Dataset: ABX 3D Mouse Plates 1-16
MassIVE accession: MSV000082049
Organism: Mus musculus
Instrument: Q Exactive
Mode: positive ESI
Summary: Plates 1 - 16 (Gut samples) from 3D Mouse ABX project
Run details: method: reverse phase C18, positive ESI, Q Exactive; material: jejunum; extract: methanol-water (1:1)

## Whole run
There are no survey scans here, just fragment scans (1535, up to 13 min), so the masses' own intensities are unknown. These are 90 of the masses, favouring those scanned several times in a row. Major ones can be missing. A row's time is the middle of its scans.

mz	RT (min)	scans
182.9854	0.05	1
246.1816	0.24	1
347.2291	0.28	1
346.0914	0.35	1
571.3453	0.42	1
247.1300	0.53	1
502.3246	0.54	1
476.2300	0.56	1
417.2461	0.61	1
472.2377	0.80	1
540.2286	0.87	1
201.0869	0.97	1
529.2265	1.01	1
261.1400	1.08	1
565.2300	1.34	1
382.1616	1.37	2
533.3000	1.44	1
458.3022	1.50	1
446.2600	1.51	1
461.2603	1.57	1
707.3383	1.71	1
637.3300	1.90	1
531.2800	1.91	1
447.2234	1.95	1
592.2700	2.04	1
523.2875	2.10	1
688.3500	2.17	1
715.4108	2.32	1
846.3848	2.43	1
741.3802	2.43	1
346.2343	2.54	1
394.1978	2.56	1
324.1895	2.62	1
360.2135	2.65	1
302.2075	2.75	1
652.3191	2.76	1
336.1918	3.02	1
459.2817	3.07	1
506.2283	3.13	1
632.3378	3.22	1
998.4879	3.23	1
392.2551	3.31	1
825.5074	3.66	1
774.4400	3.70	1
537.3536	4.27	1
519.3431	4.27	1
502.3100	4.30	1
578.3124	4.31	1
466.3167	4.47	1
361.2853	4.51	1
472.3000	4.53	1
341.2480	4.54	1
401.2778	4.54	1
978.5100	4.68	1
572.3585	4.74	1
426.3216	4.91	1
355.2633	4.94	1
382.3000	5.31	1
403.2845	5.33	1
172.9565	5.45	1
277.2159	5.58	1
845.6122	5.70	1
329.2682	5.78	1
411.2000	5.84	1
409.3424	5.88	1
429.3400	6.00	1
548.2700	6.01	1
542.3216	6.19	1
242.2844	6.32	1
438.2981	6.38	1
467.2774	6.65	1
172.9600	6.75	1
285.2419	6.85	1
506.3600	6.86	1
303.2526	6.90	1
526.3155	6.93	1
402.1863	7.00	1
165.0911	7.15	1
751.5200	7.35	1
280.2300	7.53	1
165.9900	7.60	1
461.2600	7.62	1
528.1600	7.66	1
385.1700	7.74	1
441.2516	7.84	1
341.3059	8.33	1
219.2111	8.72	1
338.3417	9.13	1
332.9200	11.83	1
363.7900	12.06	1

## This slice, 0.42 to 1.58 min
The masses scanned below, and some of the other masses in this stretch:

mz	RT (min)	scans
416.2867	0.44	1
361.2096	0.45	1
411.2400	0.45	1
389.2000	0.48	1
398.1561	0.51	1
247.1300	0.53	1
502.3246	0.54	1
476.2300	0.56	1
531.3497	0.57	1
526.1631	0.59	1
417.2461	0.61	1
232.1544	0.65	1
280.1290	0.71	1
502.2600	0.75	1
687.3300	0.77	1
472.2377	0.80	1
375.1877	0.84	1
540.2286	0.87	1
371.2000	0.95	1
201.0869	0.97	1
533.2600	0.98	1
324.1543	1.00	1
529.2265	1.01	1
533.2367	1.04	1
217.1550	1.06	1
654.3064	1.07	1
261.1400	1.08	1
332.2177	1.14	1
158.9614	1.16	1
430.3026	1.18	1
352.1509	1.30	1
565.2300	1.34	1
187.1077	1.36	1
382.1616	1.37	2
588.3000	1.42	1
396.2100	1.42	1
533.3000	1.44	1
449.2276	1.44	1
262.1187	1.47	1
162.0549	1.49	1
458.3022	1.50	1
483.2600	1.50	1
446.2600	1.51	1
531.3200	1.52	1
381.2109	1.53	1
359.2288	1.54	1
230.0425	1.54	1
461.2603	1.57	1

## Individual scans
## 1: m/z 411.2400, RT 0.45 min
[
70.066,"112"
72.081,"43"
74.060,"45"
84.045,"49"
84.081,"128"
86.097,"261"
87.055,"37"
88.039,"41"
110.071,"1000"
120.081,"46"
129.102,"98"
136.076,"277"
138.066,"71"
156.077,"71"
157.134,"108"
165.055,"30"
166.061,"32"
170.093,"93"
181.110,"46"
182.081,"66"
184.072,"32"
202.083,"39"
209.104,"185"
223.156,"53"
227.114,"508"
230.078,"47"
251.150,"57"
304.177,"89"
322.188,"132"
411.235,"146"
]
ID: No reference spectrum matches. Ranked ion formulas (unconfirmed): C23H31N4O3+ 0.12. Small ions: 170.093 C7H12N3O2+, 157.134 C8H17N2O+, 156.077 C6H10N3O2+, 138.066 C6H8N3O+, 136.076 C8H10NO+, 129.102 C6H13N2O+, 110.071 C5H8N3+, 86.097 C5H12N+, 84.081 C5H10N+, 70.066 C4H8N+. Possible markers: 136.076 (tyrosine immonium), 110.071 (histidine immonium).

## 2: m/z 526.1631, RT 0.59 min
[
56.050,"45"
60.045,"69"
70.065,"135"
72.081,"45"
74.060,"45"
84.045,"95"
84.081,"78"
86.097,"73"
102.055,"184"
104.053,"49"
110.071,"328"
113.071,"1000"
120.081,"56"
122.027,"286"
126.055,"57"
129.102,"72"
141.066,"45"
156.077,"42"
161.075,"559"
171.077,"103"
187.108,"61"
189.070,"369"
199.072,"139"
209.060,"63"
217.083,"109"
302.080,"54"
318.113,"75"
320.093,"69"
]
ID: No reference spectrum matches. No formula scored well. Small ions: 171.077 C7H11N2O3+, 129.102 C6H13N2O+, 126.055 C6H8NO2+, 120.081 C8H10N+, 113.071 C5H9N2O+, 110.071 C5H8N3+, 102.055 C4H8NO2+, 86.097 C5H12N+, 84.081 C5H10N+, 84.045 C4H6NO+, 70.065 C4H8N+, 60.045 C2H6NO+. Possible markers: 110.071 (histidine immonium).

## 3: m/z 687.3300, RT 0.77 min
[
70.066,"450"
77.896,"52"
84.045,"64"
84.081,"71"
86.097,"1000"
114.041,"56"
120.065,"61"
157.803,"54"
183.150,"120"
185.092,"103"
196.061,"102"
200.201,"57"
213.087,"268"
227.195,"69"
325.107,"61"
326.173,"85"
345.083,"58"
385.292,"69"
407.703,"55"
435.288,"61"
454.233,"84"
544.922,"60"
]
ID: Tentative composition C28H47N8O12+. (p = 0.65).
Fragment ions: m/z 454.233 C25H32N3O5+ | m/z 385.292 C18H37N6O3+ | m/z 326.173 C16H20N7O+ | m/z 213.087 C9H13N2O4+ | m/z 200.201 C12H26NO+ | m/z 196.061 C9H10NO4+ | m/z 185.092 C8H13N2O3+ | m/z 183.150 C10H19N2O+ | m/z 120.065 C4H10NO3+ | m/z 86.097 C5H12N+ | m/z 84.081 C5H10N+ | m/z 84.045 C4H6NO+ | m/z 70.066 C4H8N+

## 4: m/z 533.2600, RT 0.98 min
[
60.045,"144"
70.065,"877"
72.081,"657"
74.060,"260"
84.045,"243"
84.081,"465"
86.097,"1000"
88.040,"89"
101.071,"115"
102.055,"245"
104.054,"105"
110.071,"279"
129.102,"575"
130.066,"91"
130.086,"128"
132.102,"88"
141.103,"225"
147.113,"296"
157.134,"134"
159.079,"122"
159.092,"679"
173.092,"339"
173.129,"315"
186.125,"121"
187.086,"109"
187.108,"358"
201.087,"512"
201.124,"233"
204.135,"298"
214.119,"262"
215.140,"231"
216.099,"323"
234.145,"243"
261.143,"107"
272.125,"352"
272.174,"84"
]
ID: [2M+H]+ of C13H18N2O4; a weak lead is H-Thr-Phe-OH, CC(O)C(N)C(=O)NC(Cc1ccccc1)C(=O)O or something close to it. Another ion of the same compound would help confirm this. (p = 0.51).
Fragment ions: m/z 272.125 C11H18N3O5+ | m/z 234.145 C9H20N3O4+ | m/z 216.099 C8H14N3O4+ | m/z 215.140 C10H19N2O3+ | m/z 214.119 C9H16N3O3+ | m/z 204.135 C8H18N3O3+ | m/z 201.124 C9H17N2O3+ | m/z 201.087 C8H13N2O4+ | m/z 187.108 C8H15N2O3+ | m/z 187.086 C11H11N2O+ | m/z 186.125 C8H16N3O2+ | m/z 173.129 C8H17N2O2+ | m/z 173.092 C7H13N2O3+ | m/z 159.092 C10H11N2+ | m/z 159.079 C9H9N3+• | m/z 157.134 C8H17N2O+ | m/z 147.113 C6H15N2O2+ | m/z 141.103 C7H13N2O+ | m/z 132.102 C6H14NO2+ | m/z 130.086 C6H12NO2+ | m/z 130.066 C9H8N+ | m/z 129.102 C6H13N2O+ | m/z 110.071 C5H8N3+ | m/z 102.055 C4H8NO2+ | m/z 101.071 C4H9N2O+ | m/z 88.040 C3H6NO2+ | m/z 86.097 C5H12N+ | m/z 84.081 C5H10N+ | m/z 84.045 C4H6NO+ | m/z 74.060 C3H8NO+ | m/z 72.081 C4H10N+ | m/z 70.065 C4H8N+ | m/z 60.045 C2H6NO+

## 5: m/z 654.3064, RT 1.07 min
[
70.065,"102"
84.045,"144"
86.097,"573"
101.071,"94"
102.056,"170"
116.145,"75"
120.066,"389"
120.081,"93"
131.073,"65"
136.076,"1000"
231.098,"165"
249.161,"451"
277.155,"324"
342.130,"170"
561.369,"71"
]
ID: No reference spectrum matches. No formula scored well. Small ions: 136.076 C8H10NO+, 120.081 C8H10N+, 120.066 C4H10NO3+, 102.056 C4H8NO2+, 101.071 C4H9N2O+, 86.097 C5H12N+, 84.045 C4H6NO+, 70.065 C4H8N+. Possible markers: 136.076 (tyrosine immonium), 86.097 (leucine or isoleucine immonium).

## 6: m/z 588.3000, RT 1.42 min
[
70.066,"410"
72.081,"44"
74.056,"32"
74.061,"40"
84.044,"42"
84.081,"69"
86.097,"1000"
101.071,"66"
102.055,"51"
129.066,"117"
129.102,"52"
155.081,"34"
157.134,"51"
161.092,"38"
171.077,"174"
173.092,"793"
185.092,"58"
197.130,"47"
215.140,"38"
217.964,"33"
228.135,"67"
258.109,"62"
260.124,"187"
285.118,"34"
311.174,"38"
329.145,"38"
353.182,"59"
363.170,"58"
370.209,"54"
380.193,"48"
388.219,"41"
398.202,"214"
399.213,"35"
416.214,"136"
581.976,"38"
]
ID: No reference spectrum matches. No formula scored well. Small ions: 173.092 C7H13N2O3+, 171.077 C7H11N2O3+, 157.134 C8H17N2O+, 129.102 C6H13N2O+, 129.066 C5H9N2O2+, 102.055 C4H8NO2+, 101.071 C4H9N2O+, 86.097 C5H12N+, 84.081 C5H10N+, 70.066 C4H8N+. Possible markers: 86.097 (leucine or isoleucine immonium), 70.066 (proline immonium).

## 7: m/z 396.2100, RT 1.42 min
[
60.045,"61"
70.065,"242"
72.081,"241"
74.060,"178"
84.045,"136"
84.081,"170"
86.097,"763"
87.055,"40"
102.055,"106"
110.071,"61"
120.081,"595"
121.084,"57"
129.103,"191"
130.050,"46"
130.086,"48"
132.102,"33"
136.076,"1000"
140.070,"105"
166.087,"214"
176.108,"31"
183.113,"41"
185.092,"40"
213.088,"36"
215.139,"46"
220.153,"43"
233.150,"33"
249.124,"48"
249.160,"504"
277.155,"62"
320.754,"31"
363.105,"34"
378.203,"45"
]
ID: C17H31N3NaO6+; most likely C17H31N3O6 as [M+Na]+. No structure assigned. Another ion of the same compound would help confirm this. (p = 0.86).
Fragment ions: m/z 277.155 C15H21N2O3+ | m/z 249.160 C14H21N2O2+ | m/z 215.139 C10H19N2O3+ | m/z 185.092 C8H13N2O3+ | m/z 183.113 C9H15N2O2+ | m/z 166.087 C9H12NO2+ | m/z 140.070 C7H10NO2+ | m/z 136.076 C8H10NO+ | m/z 130.086 C6H12NO2+ | m/z 130.050 C5H8NO3+ | m/z 129.103 C6H13N2O+ | m/z 120.081 C8H10N+ | m/z 110.071 C5H8N3+ | m/z 102.055 C4H8NO2+ | m/z 87.055 C3H7N2O+ | m/z 86.097 C5H12N+ | m/z 84.081 C5H10N+ | m/z 84.045 C4H6NO+ | m/z 74.060 C3H8NO+ | m/z 72.081 C4H10N+ | m/z 70.065 C4H8N+ | m/z 60.045 C2H6NO+

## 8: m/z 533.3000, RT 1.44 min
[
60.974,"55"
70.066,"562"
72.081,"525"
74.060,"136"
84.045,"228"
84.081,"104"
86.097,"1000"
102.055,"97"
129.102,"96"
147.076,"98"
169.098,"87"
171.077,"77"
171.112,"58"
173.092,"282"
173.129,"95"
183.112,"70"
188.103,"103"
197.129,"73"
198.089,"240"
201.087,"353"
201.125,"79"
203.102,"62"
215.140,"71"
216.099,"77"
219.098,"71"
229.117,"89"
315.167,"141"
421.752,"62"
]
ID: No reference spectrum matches. No formula scored well. Small ions: 173.129 C8H17N2O2+, 173.092 C7H13N2O3+, 171.077 C7H11N2O3+, 169.098 C8H13N2O2+, 147.076 C5H11N2O3+, 129.102 C6H13N2O+, 102.055 C4H8NO2+, 86.097 C5H12N+, 84.081 C5H10N+, 84.045 C4H6NO+, 74.060 C3H8NO+, 72.081 C4H10N+, 70.066 C4H8N+. Possible markers: 86.097 (leucine or isoleucine immonium), 84.045 (glutamate or glutamine fragment), 70.066 (proline immonium).

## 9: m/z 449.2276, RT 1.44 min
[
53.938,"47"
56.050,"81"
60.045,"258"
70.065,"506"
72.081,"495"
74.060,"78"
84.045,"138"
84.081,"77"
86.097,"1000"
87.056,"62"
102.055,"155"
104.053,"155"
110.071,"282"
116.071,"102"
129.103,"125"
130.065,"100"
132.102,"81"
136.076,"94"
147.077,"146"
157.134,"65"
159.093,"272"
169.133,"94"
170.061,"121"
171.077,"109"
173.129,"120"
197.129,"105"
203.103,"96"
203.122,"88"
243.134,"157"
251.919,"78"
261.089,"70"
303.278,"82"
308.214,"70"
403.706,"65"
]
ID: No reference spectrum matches. No formula scored well. Small ions: 173.129 C8H17N2O2+, 171.077 C7H11N2O3+, 157.134 C8H17N2O+, 147.077 C5H11N2O3+, 136.076 C8H10NO+, 132.102 C6H14NO2+, 130.065 C9H8N+, 129.103 C6H13N2O+, 116.071 C5H10NO2+, 110.071 C5H8N3+, 102.055 C4H8NO2+, 87.056 C3H7N2O+, 86.097 C5H12N+, 84.081 C5H10N+, 84.045 C4H6NO+, 74.060 C3H8NO+, 72.081 C4H10N+, 70.065 C4H8N+, 60.045 C2H6NO+, 56.050 C3H6N+. Possible markers: 110.071 (histidine immonium), 86.097 (leucine or isoleucine immonium), 70.065 (proline immonium).

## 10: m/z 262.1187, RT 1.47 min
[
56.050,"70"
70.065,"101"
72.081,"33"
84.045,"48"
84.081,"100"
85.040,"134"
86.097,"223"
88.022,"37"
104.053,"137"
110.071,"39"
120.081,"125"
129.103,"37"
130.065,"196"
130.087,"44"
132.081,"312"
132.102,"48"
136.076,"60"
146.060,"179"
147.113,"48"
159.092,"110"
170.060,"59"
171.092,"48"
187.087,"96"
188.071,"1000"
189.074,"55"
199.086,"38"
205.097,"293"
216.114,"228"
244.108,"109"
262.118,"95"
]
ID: [M+H]+ of C13H15N3O3; a weak lead is Glycyl-tryptophan, NCC(=O)NC(Cc1c[nH]c2ccccc12)C(=O)O or something close to it. (p = 0.65). Class: Carboxylic acids and derivatives.
Fragment ions: m/z 262.118 precursor | m/z 244.108 C13H14N3O2+ (H2O lost) | m/z 216.114 C12H14N3O+ (CH2O2 lost) | m/z 205.097 C11H13N2O2+ (C2H3NO lost) | m/z 188.071 C11H10NO2+ (C2H6N2O lost) | m/z 187.087 C11H11N2O+ (C2H5NO2 lost) | m/z 171.092 C11H11N2+ (C2H5NO3 lost) | m/z 170.060 C11H8NO+ (C2H8N2O2 lost) | m/z 159.092 C10H11N2+ | m/z 146.060 C9H8NO+ | m/z 136.076 C8H10NO+ | m/z 132.081 C9H10N+ | m/z 130.087 C6H12NO2+ | m/z 130.065 C9H8N+ | m/z 120.081 C8H10N+ | m/z 86.097 C5H12N+ | m/z 85.040 C3H5N2O+ | m/z 84.081 C5H10N+ | m/z 84.045 C4H6NO+ | m/z 70.065 C4H8N+ | m/z 56.050 C3H6N+

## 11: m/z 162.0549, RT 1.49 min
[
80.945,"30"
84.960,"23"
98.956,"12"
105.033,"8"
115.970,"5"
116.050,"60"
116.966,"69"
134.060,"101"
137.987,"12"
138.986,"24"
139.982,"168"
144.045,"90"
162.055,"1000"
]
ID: C9H8NO2+; most likely C9H7NO2 as [M+H]+. No structure assigned.

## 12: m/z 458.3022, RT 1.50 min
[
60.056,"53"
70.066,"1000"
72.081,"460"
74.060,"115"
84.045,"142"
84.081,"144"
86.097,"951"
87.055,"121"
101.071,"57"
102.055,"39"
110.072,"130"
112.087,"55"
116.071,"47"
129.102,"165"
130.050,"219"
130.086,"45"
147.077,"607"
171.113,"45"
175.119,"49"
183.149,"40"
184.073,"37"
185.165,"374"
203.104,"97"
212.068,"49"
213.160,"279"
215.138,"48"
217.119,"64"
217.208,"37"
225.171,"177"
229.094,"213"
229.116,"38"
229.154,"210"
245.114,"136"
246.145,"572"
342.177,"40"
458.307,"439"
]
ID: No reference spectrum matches. Ranked ion formulas (unconfirmed): C26H40N3O4+ 0.14. Small ions: 147.077 C5H11N2O3+, 130.050 C5H8NO3+, 129.102 C6H13N2O+, 112.087 C5H10N3+, 110.072 C5H8N3+, 101.071 C4H9N2O+, 87.055 C3H7N2O+, 86.097 C5H12N+, 84.081 C5H10N+, 84.045 C4H6NO+, 74.060 C3H8NO+, 72.081 C4H10N+, 70.066 C4H8N+. Possible markers: 70.066 (proline immonium).

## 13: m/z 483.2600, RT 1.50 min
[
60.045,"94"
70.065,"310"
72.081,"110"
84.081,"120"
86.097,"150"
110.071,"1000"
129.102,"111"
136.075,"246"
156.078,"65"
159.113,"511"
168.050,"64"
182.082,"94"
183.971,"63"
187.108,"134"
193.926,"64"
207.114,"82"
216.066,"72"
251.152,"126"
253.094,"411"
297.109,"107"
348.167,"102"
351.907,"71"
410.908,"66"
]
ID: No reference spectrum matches. Ranked ion formulas (unconfirmed): C26H35N4O5+ 0.18. Small ions: 159.113 C7H15N2O2+, 129.102 C6H13N2O+, 110.071 C5H8N3+, 86.097 C5H12N+, 84.081 C5H10N+, 72.081 C4H10N+, 70.065 C4H8N+, 60.045 C2H6NO+. Possible markers: 110.071 (histidine immonium), 86.097 (leucine or isoleucine immonium), 70.065 (proline immonium).

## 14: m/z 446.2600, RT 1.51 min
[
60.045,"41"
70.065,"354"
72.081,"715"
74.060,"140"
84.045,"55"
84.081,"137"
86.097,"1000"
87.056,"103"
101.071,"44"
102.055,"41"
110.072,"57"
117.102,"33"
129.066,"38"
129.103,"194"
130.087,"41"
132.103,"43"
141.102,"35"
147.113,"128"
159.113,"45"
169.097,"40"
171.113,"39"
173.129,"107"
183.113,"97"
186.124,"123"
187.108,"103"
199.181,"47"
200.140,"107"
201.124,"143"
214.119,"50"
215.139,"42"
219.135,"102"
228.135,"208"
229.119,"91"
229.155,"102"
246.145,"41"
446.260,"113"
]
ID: C19H36N5O7+; most likely C19H35N5O7 as [M+H]+. No structure assigned. This scan alone may not settle the call. (p = 0.89).
Fragment ions: m/z 446.260 precursor | m/z 246.145 C10H20N3O4+ | m/z 229.155 C11H21N2O3+ | m/z 229.119 C10H17N2O4+ | m/z 228.135 C10H18N3O3+ | m/z 219.135 C9H19N2O4+ | m/z 215.139 C10H19N2O3+ | m/z 214.119 C9H16N3O3+ | m/z 201.124 C9H17N2O3+ | m/z 200.140 C9H18N3O2+ | m/z 199.181 C11H23N2O+ | m/z 187.108 C8H15N2O3+ | m/z 186.124 C8H16N3O2+ | m/z 183.113 C9H15N2O2+ | m/z 173.129 C8H17N2O2+ | m/z 169.097 C8H13N2O2+ | m/z 159.113 C7H15N2O2+ | m/z 147.113 C6H15N2O2+ | m/z 132.103 C6H14NO2+ | m/z 130.087 C6H12NO2+ | m/z 129.103 C6H13N2O+ | m/z 110.072 C5H8N3+ | m/z 102.055 C4H8NO2+ | m/z 101.071 C4H9N2O+ | m/z 87.056 C3H7N2O+ | m/z 86.097 C5H12N+ | m/z 84.081 C5H10N+ | m/z 84.045 C4H6NO+ | m/z 74.060 C3H8NO+ | m/z 72.081 C4H10N+ | m/z 70.065 C4H8N+ | m/z 60.045 C2H6NO+
Chance of each structure for C19H35N5O7 [M+H]+: CC(C)CC(NC(=O)C(CO)NC(=O)C(CCC(N)=O)NC(=O)C(N)C(C)C)C(=O)O (in silico), p=8% | CCC(C)C(NC(=O)C(CO)NC(=O)C(CCC(N)=O)NC(=O)C(N)C(C)C)C(=O)O (in silico), p=4% | other, p=88%

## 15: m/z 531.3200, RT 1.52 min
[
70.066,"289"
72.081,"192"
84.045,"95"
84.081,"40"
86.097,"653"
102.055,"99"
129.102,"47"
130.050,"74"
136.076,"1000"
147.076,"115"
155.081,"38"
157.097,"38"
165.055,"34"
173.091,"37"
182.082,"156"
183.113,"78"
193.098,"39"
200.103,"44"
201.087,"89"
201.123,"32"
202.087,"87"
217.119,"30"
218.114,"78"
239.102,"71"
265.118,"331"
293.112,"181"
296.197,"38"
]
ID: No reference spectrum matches. No formula scored well. Small ions: 147.076 C5H11N2O3+, 136.076 C8H10NO+, 130.050 C5H8NO3+, 102.055 C4H8NO2+, 86.097 C5H12N+, 84.045 C4H6NO+, 72.081 C4H10N+, 70.066 C4H8N+. Possible markers: 136.076 (tyrosine immonium), 86.097 (leucine or isoleucine immonium), 70.066 (proline immonium).

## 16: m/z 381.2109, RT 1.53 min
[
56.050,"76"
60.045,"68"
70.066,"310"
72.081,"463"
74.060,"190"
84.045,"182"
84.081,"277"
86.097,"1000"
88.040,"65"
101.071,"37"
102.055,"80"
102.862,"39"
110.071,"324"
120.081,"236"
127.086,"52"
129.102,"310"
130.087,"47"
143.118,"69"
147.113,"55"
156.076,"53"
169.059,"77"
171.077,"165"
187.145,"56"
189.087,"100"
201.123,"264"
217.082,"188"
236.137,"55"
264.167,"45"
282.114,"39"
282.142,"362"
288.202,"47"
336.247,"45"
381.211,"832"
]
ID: [M+Na]+ of C16H30N4O5; a weak lead is Gln-Val-Leu, CC(C)CC(NC(=O)C(NC(=O)C(N)CCC(N)=O)C(C)C)C(=O)O or something close to it. Another ion of the same compound would help confirm this. (p = 0.51).
Fragment ions: m/z 381.211 precursor | m/z 282.142 C11H21N3NaO4+ (C5H9NO lost) | m/z 236.137 C10H19N3NaO2+ | m/z 217.082 C8H13N2O5+ | m/z 201.123 C9H17N2O3+ | m/z 189.087 C7H13N2O4+ | m/z 187.145 C9H19N2O2+ | m/z 171.077 C7H11N2O3+ | m/z 169.059 C5H10N2NaO3+ | m/z 156.076 C6H10N3O2+ | m/z 147.113 C6H15N2O2+ | m/z 143.118 C7H15N2O+ | m/z 130.087 C6H12NO2+ | m/z 129.102 C6H13N2O+ | m/z 127.086 C6H11N2O+ | m/z 120.081 C8H10N+ | m/z 110.071 C5H8N3+ | m/z 102.055 C4H8NO2+ | m/z 88.040 C3H6NO2+ | m/z 86.097 C5H12N+ | m/z 84.081 C5H10N+ | m/z 84.045 C4H6NO+ | m/z 74.060 C3H8NO+ | m/z 72.081 C4H10N+ | m/z 70.066 C4H8N+ | m/z 60.045 C2H6NO+ | m/z 56.050 C3H6N+

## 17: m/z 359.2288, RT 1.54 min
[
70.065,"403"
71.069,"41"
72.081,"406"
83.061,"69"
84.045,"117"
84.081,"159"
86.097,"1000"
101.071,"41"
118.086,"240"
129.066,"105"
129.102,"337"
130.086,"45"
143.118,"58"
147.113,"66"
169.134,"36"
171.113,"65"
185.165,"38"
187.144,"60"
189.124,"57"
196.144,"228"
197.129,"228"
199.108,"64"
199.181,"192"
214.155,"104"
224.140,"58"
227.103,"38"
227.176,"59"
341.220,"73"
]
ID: Elutes with scan 16, and together they fit one molecule, C16H30N4O5, as [M+Na]+ there and [M+H]+ here. [M+H]+ of C16H30N4O5; a weak lead is Gln-Val-Leu, CC(C)CC(NC(=O)C(NC(=O)C(N)CCC(N)=O)C(C)C)C(=O)O or something close to it. (p = 0.51).
Fragment ions: m/z 341.220 C16H29N4O4+ (H2O lost) | m/z 227.176 C12H23N2O2+ | m/z 224.140 C11H18N3O2+ | m/z 214.155 C10H20N3O2+ | m/z 199.181 C11H23N2O+ | m/z 199.108 C9H15N2O3+ | m/z 197.129 C10H17N2O2+ | m/z 196.144 C10H18N3O+ | m/z 189.124 C8H17N2O3+ | m/z 187.144 C9H19N2O2+ | m/z 171.113 C8H15N2O2+ | m/z 147.113 C6H15N2O2+ | m/z 143.118 C7H15N2O+ | m/z 130.086 C6H12NO2+ | m/z 129.102 C6H13N2O+ | m/z 129.066 C5H9N2O2+ | m/z 118.086 C5H12NO2+ | m/z 101.071 C4H9N2O+ | m/z 86.097 C5H12N+ | m/z 84.081 C5H10N+ | m/z 84.045 C4H6NO+ | m/z 83.061 C4H7N2+ | m/z 72.081 C4H10N+ | m/z 70.065 C4H8N+
Chance of each structure for C16H30N4O5 [M+H]+: Gln-Val-Leu, CC(C)CC(NC(=O)C(NC(=O)C(N)CCC(N)=O)C(C)C)C(=O)O, p=17% | Gln-Val-Ile, CCC(C)C(NC(=O)C(NC(=O)C(N)CCC(N)=O)C(C)C)C(=O)O, p=10% | Gln-Leu-Val, CC(C)CC(NC(=O)C(N)CCC(N)=O)C(=O)NC(C(=O)O)C(C)C, p=5% | other, p=68%

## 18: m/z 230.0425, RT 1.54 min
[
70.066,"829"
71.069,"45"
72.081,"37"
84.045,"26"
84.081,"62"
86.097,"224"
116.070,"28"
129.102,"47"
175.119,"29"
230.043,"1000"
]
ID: Likely iron adduct ion: FeC9H18OS+. This scan alone may not settle the call. (p = 0.72)

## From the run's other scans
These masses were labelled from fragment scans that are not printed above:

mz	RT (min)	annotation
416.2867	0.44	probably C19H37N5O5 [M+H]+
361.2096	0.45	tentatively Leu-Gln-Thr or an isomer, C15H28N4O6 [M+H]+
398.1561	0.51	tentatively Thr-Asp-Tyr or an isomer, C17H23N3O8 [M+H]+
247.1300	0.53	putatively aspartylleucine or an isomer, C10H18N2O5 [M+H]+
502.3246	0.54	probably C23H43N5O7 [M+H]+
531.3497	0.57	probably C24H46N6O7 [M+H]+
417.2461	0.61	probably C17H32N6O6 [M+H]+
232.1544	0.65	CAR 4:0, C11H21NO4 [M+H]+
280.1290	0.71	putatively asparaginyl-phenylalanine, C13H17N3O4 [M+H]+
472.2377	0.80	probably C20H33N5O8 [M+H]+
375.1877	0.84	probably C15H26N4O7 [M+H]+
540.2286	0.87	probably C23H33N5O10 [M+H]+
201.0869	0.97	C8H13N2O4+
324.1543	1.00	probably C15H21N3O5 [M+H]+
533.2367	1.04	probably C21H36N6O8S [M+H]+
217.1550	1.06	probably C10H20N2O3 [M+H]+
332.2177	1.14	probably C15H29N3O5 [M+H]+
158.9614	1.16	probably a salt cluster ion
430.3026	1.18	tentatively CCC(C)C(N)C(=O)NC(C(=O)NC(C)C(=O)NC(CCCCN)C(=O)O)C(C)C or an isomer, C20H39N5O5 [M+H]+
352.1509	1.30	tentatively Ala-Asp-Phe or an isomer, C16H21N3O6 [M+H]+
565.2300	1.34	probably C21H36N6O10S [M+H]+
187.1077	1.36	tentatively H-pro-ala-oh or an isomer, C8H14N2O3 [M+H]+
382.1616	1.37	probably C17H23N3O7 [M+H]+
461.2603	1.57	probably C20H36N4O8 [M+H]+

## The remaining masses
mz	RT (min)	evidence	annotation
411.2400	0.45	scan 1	unknown
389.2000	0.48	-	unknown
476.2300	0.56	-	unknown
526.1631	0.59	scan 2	unknown
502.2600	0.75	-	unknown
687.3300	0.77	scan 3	tentatively C28H47N8O12+
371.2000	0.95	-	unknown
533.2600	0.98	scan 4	tentatively H-Thr-Phe-OH or an isomer, C13H18N2O4 [2M+H]+
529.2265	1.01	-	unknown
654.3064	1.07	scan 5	unknown
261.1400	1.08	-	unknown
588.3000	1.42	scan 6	unknown
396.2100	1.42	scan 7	probably C17H31N3O6 [M+Na]+
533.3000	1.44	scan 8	unknown
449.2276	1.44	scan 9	unknown
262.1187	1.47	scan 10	tentatively Glycyl-tryptophan or an isomer, C13H15N3O3 [M+H]+
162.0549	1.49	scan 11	probably C9H7NO2 [M+H]+
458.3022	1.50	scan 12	unknown
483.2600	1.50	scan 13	unknown
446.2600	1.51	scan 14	probably C19H35N5O7 [M+H]+
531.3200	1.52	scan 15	unknown
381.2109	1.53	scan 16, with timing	probably [M+Na]+ of the molecule that gives 359.2288 (tentatively Gln-Val-Leu or an isomer)
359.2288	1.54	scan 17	tentatively Gln-Val-Leu or an isomer, C16H30N4O5 [M+H]+
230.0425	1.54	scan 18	probably an iron adduct ion

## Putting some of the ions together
- At 1.54 min, 2 masses probably come from one molecule, tentatively Gln-Val-Leu or an isomer (C16H30N4O5): 359.2288 [M+H]+ and 381.2109 [M+Na]+.